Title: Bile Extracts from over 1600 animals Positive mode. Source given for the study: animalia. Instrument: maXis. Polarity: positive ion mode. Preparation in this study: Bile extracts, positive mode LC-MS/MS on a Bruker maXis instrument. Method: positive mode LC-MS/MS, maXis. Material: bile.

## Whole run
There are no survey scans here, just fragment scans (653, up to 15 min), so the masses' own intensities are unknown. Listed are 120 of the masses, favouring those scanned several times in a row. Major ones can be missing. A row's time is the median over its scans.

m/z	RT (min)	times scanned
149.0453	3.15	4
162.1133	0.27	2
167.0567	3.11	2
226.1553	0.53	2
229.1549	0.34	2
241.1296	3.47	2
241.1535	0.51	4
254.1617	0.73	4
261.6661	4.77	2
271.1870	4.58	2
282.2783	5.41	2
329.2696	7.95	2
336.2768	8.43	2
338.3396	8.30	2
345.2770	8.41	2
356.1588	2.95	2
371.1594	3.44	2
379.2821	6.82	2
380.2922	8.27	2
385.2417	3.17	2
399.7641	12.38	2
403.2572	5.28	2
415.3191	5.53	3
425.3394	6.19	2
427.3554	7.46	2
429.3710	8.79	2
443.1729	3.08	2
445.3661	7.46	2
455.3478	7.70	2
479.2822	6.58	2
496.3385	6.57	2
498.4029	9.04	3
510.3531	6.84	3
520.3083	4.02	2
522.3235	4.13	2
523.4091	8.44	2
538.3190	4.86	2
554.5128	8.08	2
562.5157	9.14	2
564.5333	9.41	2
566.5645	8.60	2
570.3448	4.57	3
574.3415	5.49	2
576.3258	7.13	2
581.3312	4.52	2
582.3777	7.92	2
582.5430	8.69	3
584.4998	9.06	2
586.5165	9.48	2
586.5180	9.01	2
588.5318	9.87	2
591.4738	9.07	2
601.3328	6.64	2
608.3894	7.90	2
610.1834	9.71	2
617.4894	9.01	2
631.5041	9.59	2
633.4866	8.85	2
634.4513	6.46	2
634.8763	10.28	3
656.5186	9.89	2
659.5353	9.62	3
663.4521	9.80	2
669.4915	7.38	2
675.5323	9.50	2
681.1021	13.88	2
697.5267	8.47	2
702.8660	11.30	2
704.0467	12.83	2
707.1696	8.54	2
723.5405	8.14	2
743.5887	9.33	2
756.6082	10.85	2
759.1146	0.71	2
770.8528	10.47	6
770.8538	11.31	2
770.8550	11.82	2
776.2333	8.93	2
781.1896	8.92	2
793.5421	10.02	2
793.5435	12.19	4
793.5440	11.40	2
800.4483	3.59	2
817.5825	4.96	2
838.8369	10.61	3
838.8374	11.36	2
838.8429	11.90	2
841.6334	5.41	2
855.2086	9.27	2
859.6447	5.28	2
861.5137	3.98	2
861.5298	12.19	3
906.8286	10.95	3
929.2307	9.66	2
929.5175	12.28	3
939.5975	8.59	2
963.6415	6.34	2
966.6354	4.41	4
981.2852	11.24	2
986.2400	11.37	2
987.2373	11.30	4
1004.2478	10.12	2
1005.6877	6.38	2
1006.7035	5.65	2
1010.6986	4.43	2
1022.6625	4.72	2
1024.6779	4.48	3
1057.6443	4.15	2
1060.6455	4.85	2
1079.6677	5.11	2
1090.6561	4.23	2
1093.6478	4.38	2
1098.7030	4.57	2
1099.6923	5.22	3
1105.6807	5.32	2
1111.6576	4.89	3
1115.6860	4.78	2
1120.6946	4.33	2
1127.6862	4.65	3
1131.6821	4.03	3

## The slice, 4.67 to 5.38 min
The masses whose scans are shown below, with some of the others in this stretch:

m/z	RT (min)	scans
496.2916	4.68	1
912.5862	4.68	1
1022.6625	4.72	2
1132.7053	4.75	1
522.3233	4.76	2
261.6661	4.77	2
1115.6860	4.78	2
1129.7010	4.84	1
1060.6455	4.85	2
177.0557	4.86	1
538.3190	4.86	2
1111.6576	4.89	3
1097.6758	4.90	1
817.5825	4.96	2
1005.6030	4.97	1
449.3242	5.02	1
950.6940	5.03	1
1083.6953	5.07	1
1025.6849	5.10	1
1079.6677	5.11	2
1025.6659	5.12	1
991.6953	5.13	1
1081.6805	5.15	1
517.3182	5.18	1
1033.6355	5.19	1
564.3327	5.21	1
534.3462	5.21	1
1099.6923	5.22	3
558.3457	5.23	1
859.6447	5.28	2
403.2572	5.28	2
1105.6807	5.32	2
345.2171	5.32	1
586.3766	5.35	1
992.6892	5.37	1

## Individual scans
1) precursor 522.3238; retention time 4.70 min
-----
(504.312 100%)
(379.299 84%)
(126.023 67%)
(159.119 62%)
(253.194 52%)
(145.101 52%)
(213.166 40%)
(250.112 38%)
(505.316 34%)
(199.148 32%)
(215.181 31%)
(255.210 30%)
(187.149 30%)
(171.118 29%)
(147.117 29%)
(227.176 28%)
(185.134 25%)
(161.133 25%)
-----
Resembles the [M+H-2H2O]+ spectrum of taurohyocholic acid (CC(CCC(=O)NCCS(=O)(=O)O)C1CCC2C3C(O)C(O)C4CC(O)CCC4(C)C3CCC12C, m/z 480.2778); the precursor differs by +C3H6. That gives C29H48NO5S+. Treat the relationship as a lead only.
Fragment ions: 504.312: C29H46NO4S+ | 255.210: C19H27+ | 253.194: C19H25+ | 250.112: C10H20NO4S+ | 199.148: C15H19+ | 187.149: C14H19+ | 185.134: C14H17+ | 171.118: C13H15+ | 161.133: C12H17+ | 159.119: C9H19S+ | 147.117: C11H15+ | 145.101: C11H13+ | 126.023: C2H8NO3S+

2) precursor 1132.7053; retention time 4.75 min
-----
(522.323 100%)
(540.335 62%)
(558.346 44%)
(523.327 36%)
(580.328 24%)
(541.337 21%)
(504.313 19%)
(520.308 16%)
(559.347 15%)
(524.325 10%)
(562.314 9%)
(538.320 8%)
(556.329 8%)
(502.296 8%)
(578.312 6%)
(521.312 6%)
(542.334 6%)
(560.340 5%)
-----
Ion formula C58H106N3O14S2+; adduct and structure open. This ion alone may not settle the call. Much of the strong signal is not assigned to this ion.

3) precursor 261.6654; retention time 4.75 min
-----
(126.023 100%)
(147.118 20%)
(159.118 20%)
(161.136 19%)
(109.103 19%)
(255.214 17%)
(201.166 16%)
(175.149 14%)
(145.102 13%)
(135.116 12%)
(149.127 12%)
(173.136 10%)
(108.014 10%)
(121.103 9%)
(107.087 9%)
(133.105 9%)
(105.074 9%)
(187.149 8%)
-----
Formula: undetermined. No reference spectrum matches.

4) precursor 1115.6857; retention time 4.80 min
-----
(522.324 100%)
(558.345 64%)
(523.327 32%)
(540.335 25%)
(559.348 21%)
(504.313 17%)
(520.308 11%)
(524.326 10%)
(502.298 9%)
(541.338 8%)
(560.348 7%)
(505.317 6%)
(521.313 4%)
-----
Ion formula C58H103N2O14S2+; adduct and structure open. Much of the strong signal is not assigned to this ion.

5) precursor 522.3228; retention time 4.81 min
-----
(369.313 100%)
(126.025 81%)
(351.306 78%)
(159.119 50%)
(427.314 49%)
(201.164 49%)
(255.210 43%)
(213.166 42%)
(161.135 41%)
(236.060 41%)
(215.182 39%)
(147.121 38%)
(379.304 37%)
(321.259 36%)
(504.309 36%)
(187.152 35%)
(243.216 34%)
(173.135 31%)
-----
Best ion formula, uncertain: C29H48NO5S+.
Fragment ions: 369.313: C26H41O+ | 255.210: C19H27+ | 243.216: C15H31S+ | 236.060: C8H14NO5S+ | 215.182: C13H27S+ | 201.164: C15H21+ | 187.152: C11H23S+ | 173.135: C10H21S+ | 161.135: C9H21S+ | 159.119: C9H19S+ | 147.121: C8H19S+

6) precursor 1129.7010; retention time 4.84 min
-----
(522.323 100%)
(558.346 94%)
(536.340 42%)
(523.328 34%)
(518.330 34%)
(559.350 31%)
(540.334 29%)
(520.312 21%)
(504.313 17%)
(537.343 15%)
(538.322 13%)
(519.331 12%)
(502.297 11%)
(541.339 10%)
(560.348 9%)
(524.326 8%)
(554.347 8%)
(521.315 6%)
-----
Best ion formula, uncertain: C54H105N4O16S2+. This ion alone may not settle the call. Much of the strong signal is not assigned to this ion.

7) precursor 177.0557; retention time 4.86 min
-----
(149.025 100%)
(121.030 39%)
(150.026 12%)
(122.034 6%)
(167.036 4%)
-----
Ion formula C10H9O3+; adduct and structure open.
Fragment ions: 149.025: C8H5O3+ | 121.030: C7H5O2+
Structure candidates for C10H10O4 [M+H-H2O]+, most likely first: Monoethyl phthalate, CCOC(=O)c1ccccc1C(=O)O (0.35) | not listed (0.65)

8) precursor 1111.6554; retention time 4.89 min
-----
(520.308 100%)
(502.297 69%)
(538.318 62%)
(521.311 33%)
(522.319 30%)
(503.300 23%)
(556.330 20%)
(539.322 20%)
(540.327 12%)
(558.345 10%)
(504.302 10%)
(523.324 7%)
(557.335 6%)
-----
Best ion formula, uncertain: C58H99N2O14S2+. Much of the strong signal is not assigned to this ion.

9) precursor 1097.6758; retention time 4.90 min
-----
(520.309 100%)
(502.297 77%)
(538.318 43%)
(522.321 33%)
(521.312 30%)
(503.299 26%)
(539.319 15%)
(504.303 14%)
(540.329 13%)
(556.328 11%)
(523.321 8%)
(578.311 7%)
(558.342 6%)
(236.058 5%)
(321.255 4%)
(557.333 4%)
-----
Best ion formula, uncertain: C58H101N2O13S2+. This ion alone may not settle the call. Much of the strong signal is not assigned to this ion.

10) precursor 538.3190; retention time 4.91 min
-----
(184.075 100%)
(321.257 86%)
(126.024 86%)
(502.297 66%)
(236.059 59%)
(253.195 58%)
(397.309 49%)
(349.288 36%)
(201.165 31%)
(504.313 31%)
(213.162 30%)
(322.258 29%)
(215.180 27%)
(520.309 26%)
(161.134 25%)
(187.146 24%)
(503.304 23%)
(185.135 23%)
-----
Level 4: C29H48NO6S+.
Fragment ions: 520.309: C29H46NO5S+ | 502.297: C29H44NO4S+ | 397.309: C27H41O2+ | 349.288: C26H37+ | 321.257: C24H33+ | 253.195: C19H25+ | 236.059: C8H14NO5S+ | 215.180: C16H23+ | 213.162: C16H21+ | 201.165: C15H21+ | 184.075: C12H10NO+ | 161.134: C12H17+ | 126.024: C2H8NO3S+

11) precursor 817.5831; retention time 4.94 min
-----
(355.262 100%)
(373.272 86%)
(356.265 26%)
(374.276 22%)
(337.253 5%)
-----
Ion formula C48H81O10+; adduct and structure open. Likely class: Steroids and steroid derivatives.
Fragment ions: 373.272: C24H37O3+ | 355.262: C24H35O2+ | 337.253: C24H33O+

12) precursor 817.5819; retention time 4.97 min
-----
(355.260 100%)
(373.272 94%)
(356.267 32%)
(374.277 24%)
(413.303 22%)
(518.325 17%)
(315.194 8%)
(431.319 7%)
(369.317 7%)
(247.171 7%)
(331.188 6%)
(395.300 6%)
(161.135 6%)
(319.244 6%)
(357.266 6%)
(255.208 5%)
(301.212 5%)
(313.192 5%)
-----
Ion formula C48H81O10+; adduct and structure open. Likely class: Steroids and steroid derivatives.
Fragment ions: 431.319: C27H43O4+ | 413.303: C27H41O3+ | 395.300: C20H43O7+ | 373.272: C24H37O3+ | 369.317: C26H41O+ | 355.260: C24H35O2+ | 331.188: C20H27O4+ | 319.244: C24H31+ | 315.194: C20H27O3+ | 313.192: C24H25+ | 255.208: C19H27+ | 247.171: C16H23O2+

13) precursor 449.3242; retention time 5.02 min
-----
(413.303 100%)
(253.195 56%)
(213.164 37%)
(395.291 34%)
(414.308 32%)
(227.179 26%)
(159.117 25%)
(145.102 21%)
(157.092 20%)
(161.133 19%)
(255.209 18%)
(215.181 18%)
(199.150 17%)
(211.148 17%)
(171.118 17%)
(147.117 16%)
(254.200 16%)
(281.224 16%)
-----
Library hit: Varanic acid; C27H46O6; [M+H-H2O]+; CC(CCC(O)C(C)C(=O)O)C1CCC2C3C(O)CC4CC(O)CCC4(C)C3CC(O)C12C.
Fragment ions: 413.303: C27H41O3+ | 395.291: C27H39O2+ | 255.209: C19H27+ | 227.179: C17H23+ | 215.181: C16H23+ | 213.164: C16H21+ | 211.148: C16H19+ | 199.150: C15H19+ | 171.118: C13H15+ | 161.133: C12H17+ | 159.117: C12H15+ | 147.117: C11H15+ | 145.102: C11H13+

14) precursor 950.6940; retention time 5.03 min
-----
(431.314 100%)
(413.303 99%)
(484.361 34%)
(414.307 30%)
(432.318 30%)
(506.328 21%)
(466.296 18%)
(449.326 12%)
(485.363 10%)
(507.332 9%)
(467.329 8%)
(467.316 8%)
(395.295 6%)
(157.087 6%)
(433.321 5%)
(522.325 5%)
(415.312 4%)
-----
Elutes with scan 13, and together they fit one molecule, C27H46O6, as [M+H-H2O]+ there and [2M+NH4]+ here. Going by this scan only: Likely CC(CCC(O)C(C)C(=O)O)C1CCC2C3C(O)CC4CC(O)CCC4(C)C3CC(O)C12C or a close isomer (C27H46O6, [2M+NH4]+). This ion alone may not settle the call.
Fragment ions: 467.329: C34H43O+ | 467.316: C30H43O4+ | 466.296: C29H40NO4+ | 449.326: C27H45O5+ | 431.314: C27H43O4+ | 413.303: C27H41O3+ | 395.295: C27H39O2+ | 157.087: C8H13O3+

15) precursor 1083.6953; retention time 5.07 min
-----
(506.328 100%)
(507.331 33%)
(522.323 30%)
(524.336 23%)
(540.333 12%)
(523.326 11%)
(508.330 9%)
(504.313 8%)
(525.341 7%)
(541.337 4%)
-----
Ion formula C58H103N2O12S2+; adduct and structure open.

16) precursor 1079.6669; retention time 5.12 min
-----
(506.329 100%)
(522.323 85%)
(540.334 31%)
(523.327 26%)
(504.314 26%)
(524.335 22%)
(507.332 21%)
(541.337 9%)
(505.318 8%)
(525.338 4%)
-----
Best ion formula, uncertain: C58H99N2O12S2+. This ion alone may not settle the call. Much of the strong signal is not assigned to this ion.

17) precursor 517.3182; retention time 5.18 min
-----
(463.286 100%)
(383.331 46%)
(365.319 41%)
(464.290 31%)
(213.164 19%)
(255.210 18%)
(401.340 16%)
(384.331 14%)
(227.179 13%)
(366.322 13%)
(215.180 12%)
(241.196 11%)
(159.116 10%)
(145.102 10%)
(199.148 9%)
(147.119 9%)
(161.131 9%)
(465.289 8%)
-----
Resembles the [M+H]+ spectrum of 5beta-Cholestane-3alpha,7alpha,12alpha,26-tetrol (CC(CO)CCCC(C)C1CCC2C3C(O)CC4CC(O)CCC4(C)C3CC(O)C12C, m/z 437.3625); the precursor differs by +O3S. Likely C27H48O7S, observed as [M+H]+. The scaffold is a hypothesis.
Fragment ions: 463.286: C27H43O4S+ | 383.331: C24H47OS+ | 255.210: C19H27+ | 241.196: C18H25+ | 227.179: C17H23+ | 215.180: C16H23+ | 213.164: C16H21+ | 199.148: C15H19+ | 161.131: C12H17+ | 159.116: C12H15+ | 147.119: C8H19S+ | 145.102: C11H13+

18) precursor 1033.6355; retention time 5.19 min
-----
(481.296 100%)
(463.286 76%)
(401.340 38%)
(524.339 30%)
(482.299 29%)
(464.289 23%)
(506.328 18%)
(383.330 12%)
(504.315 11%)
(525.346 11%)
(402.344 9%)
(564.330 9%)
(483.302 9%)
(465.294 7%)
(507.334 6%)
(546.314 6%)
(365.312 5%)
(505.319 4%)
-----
Elutes with scan 17, and the two masses fit one molecule, C27H48O7S, as [M+H]+ there and [2M+H]+ here. So this ion is probably C54H97O14S2+.
Fragment ions: 401.340: C27H45O2+ | 383.330: C27H43O+

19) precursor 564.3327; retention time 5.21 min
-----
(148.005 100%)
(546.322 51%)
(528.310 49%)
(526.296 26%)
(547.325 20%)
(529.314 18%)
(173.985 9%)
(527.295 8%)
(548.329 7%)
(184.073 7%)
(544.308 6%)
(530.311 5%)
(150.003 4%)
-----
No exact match. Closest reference: Taurodeoxycholic acid, CC(CCC(=O)NCCS(=O)(=O)O)C1CCC2C3CCC4CC(O)CCC4(C)C3CC(O)C12C ([M+Na]+ 522.2860), shifted by +42.0470 (+C3H6). So [M+Na]+ of C29H51NO6S. The link is tentative.
Fragment ions: 546.322: C29H49NNaO5S+ | 150.003: C3H4NO6+

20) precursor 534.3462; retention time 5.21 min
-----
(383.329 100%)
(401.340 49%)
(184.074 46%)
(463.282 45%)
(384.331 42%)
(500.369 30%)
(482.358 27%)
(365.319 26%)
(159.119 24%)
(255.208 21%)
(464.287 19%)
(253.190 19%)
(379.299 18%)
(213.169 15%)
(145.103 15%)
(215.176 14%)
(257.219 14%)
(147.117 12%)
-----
Appears at about the same time as scan 17, and the two masses fit one molecule, C27H48O7S, as [M+H]+ there and [M+NH4]+ here. Going by this scan only: Fragments with one fitting formula: 147.117 C11H15+. Formula: undetermined. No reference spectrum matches.

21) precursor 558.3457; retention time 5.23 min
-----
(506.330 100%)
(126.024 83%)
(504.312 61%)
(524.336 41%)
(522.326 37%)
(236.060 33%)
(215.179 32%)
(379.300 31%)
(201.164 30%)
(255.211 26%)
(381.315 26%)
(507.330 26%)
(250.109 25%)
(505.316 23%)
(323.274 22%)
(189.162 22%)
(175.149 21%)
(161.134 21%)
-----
Ion formula C29H52NO7S+; adduct and structure open.
Fragment ions: 522.326: C29H48NO5S+ | 504.312: C29H46NO4S+ | 323.274: C21H39S+ | 255.211: C19H27+ | 236.060: C8H14NO5S+ | 215.179: C16H23+ | 201.164: C15H21+ | 189.162: C14H21+ | 175.149: C13H19+ | 161.134: C12H17+ | 126.024: C2H8NO3S+

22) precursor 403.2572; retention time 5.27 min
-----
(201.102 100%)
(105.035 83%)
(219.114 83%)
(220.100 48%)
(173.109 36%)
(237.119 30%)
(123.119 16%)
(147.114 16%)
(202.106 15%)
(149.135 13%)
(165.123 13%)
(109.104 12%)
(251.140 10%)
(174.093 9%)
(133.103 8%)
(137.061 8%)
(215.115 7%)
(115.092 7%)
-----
Formula candidates: C23H35N2O4+, score 0.21. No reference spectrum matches.

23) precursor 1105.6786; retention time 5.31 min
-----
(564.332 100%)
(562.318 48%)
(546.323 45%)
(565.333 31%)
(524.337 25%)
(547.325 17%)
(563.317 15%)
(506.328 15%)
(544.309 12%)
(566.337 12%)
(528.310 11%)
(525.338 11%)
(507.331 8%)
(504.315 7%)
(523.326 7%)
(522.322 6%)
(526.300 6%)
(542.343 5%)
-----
Best ion formula, uncertain: C58H102N2NaO12S2+. Much of the strong signal is not assigned to this ion.

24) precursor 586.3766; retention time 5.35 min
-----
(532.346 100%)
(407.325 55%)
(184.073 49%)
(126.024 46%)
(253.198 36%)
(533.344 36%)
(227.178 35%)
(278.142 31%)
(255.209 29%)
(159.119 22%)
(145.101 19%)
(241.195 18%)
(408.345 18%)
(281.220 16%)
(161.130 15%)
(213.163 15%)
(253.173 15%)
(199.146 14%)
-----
Precursor loses 3 H2O to 532.346. Formula: undetermined. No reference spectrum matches. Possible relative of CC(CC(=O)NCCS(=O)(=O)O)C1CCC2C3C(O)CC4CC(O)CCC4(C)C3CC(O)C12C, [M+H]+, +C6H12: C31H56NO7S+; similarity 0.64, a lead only.

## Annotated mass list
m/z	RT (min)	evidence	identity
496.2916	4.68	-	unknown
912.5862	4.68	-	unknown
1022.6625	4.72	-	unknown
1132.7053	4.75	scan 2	probably C58H106N3O14S2+ (the spectrum may be mixed)
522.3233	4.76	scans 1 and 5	C29H48NO5S+
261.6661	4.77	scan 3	unknown
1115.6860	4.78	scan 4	probably C58H103N2O14S2+ (the spectrum may be mixed)
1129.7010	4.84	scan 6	tentatively C54H105N4O16S2+ (the spectrum may be mixed)
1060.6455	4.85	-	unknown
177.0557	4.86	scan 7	C10H9O3+
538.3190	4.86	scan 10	C29H48NO6S+
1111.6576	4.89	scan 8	tentatively C58H99N2O14S2+ (the spectrum may be mixed)
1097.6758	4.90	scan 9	tentatively C58H101N2O13S2+ (the spectrum may be mixed)
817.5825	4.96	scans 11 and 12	C48H81O10+
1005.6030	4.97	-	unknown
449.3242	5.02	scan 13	putatively Varanic acid, C27H46O6 [M+H-H2O]+
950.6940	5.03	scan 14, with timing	likely CC(CCC(O)C(C)C(=O)O)C1CCC2C3C(O)CC4CC(O)CCC4(C)C3CC(O)C12C or an isomer, C27H46O6 [2M+NH4]+, though it may just be [2M+NH4]+ of the molecule that gives 449.3242 (putatively Varanic acid)
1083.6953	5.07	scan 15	probably C58H103N2O12S2+
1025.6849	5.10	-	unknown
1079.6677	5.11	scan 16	tentatively C58H99N2O12S2+ (the spectrum may be mixed)
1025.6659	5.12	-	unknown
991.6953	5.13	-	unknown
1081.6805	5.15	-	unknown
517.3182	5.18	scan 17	probably C27H48O7S [M+H]+
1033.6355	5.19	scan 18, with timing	probably [2M+H]+ of the molecule that gives 517.3182 (C27H48O7S)
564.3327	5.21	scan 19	probably C29H51NO6S [M+Na]+
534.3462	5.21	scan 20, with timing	probably [M+NH4]+ of the molecule that gives 517.3182 (C27H48O7S)
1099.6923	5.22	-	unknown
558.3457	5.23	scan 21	C29H52NO7S+
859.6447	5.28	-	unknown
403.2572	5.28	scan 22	unknown
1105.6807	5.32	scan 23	tentatively C58H102N2NaO12S2+ (the spectrum may be mixed)
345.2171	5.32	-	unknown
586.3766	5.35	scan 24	unknown
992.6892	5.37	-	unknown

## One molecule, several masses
- At 5.18 min, 3 masses probably come from one molecule, C27H48O7S: 517.3182 [M+H]+, 534.3462 [M+NH4]+ and 1033.6355 [2M+H]+.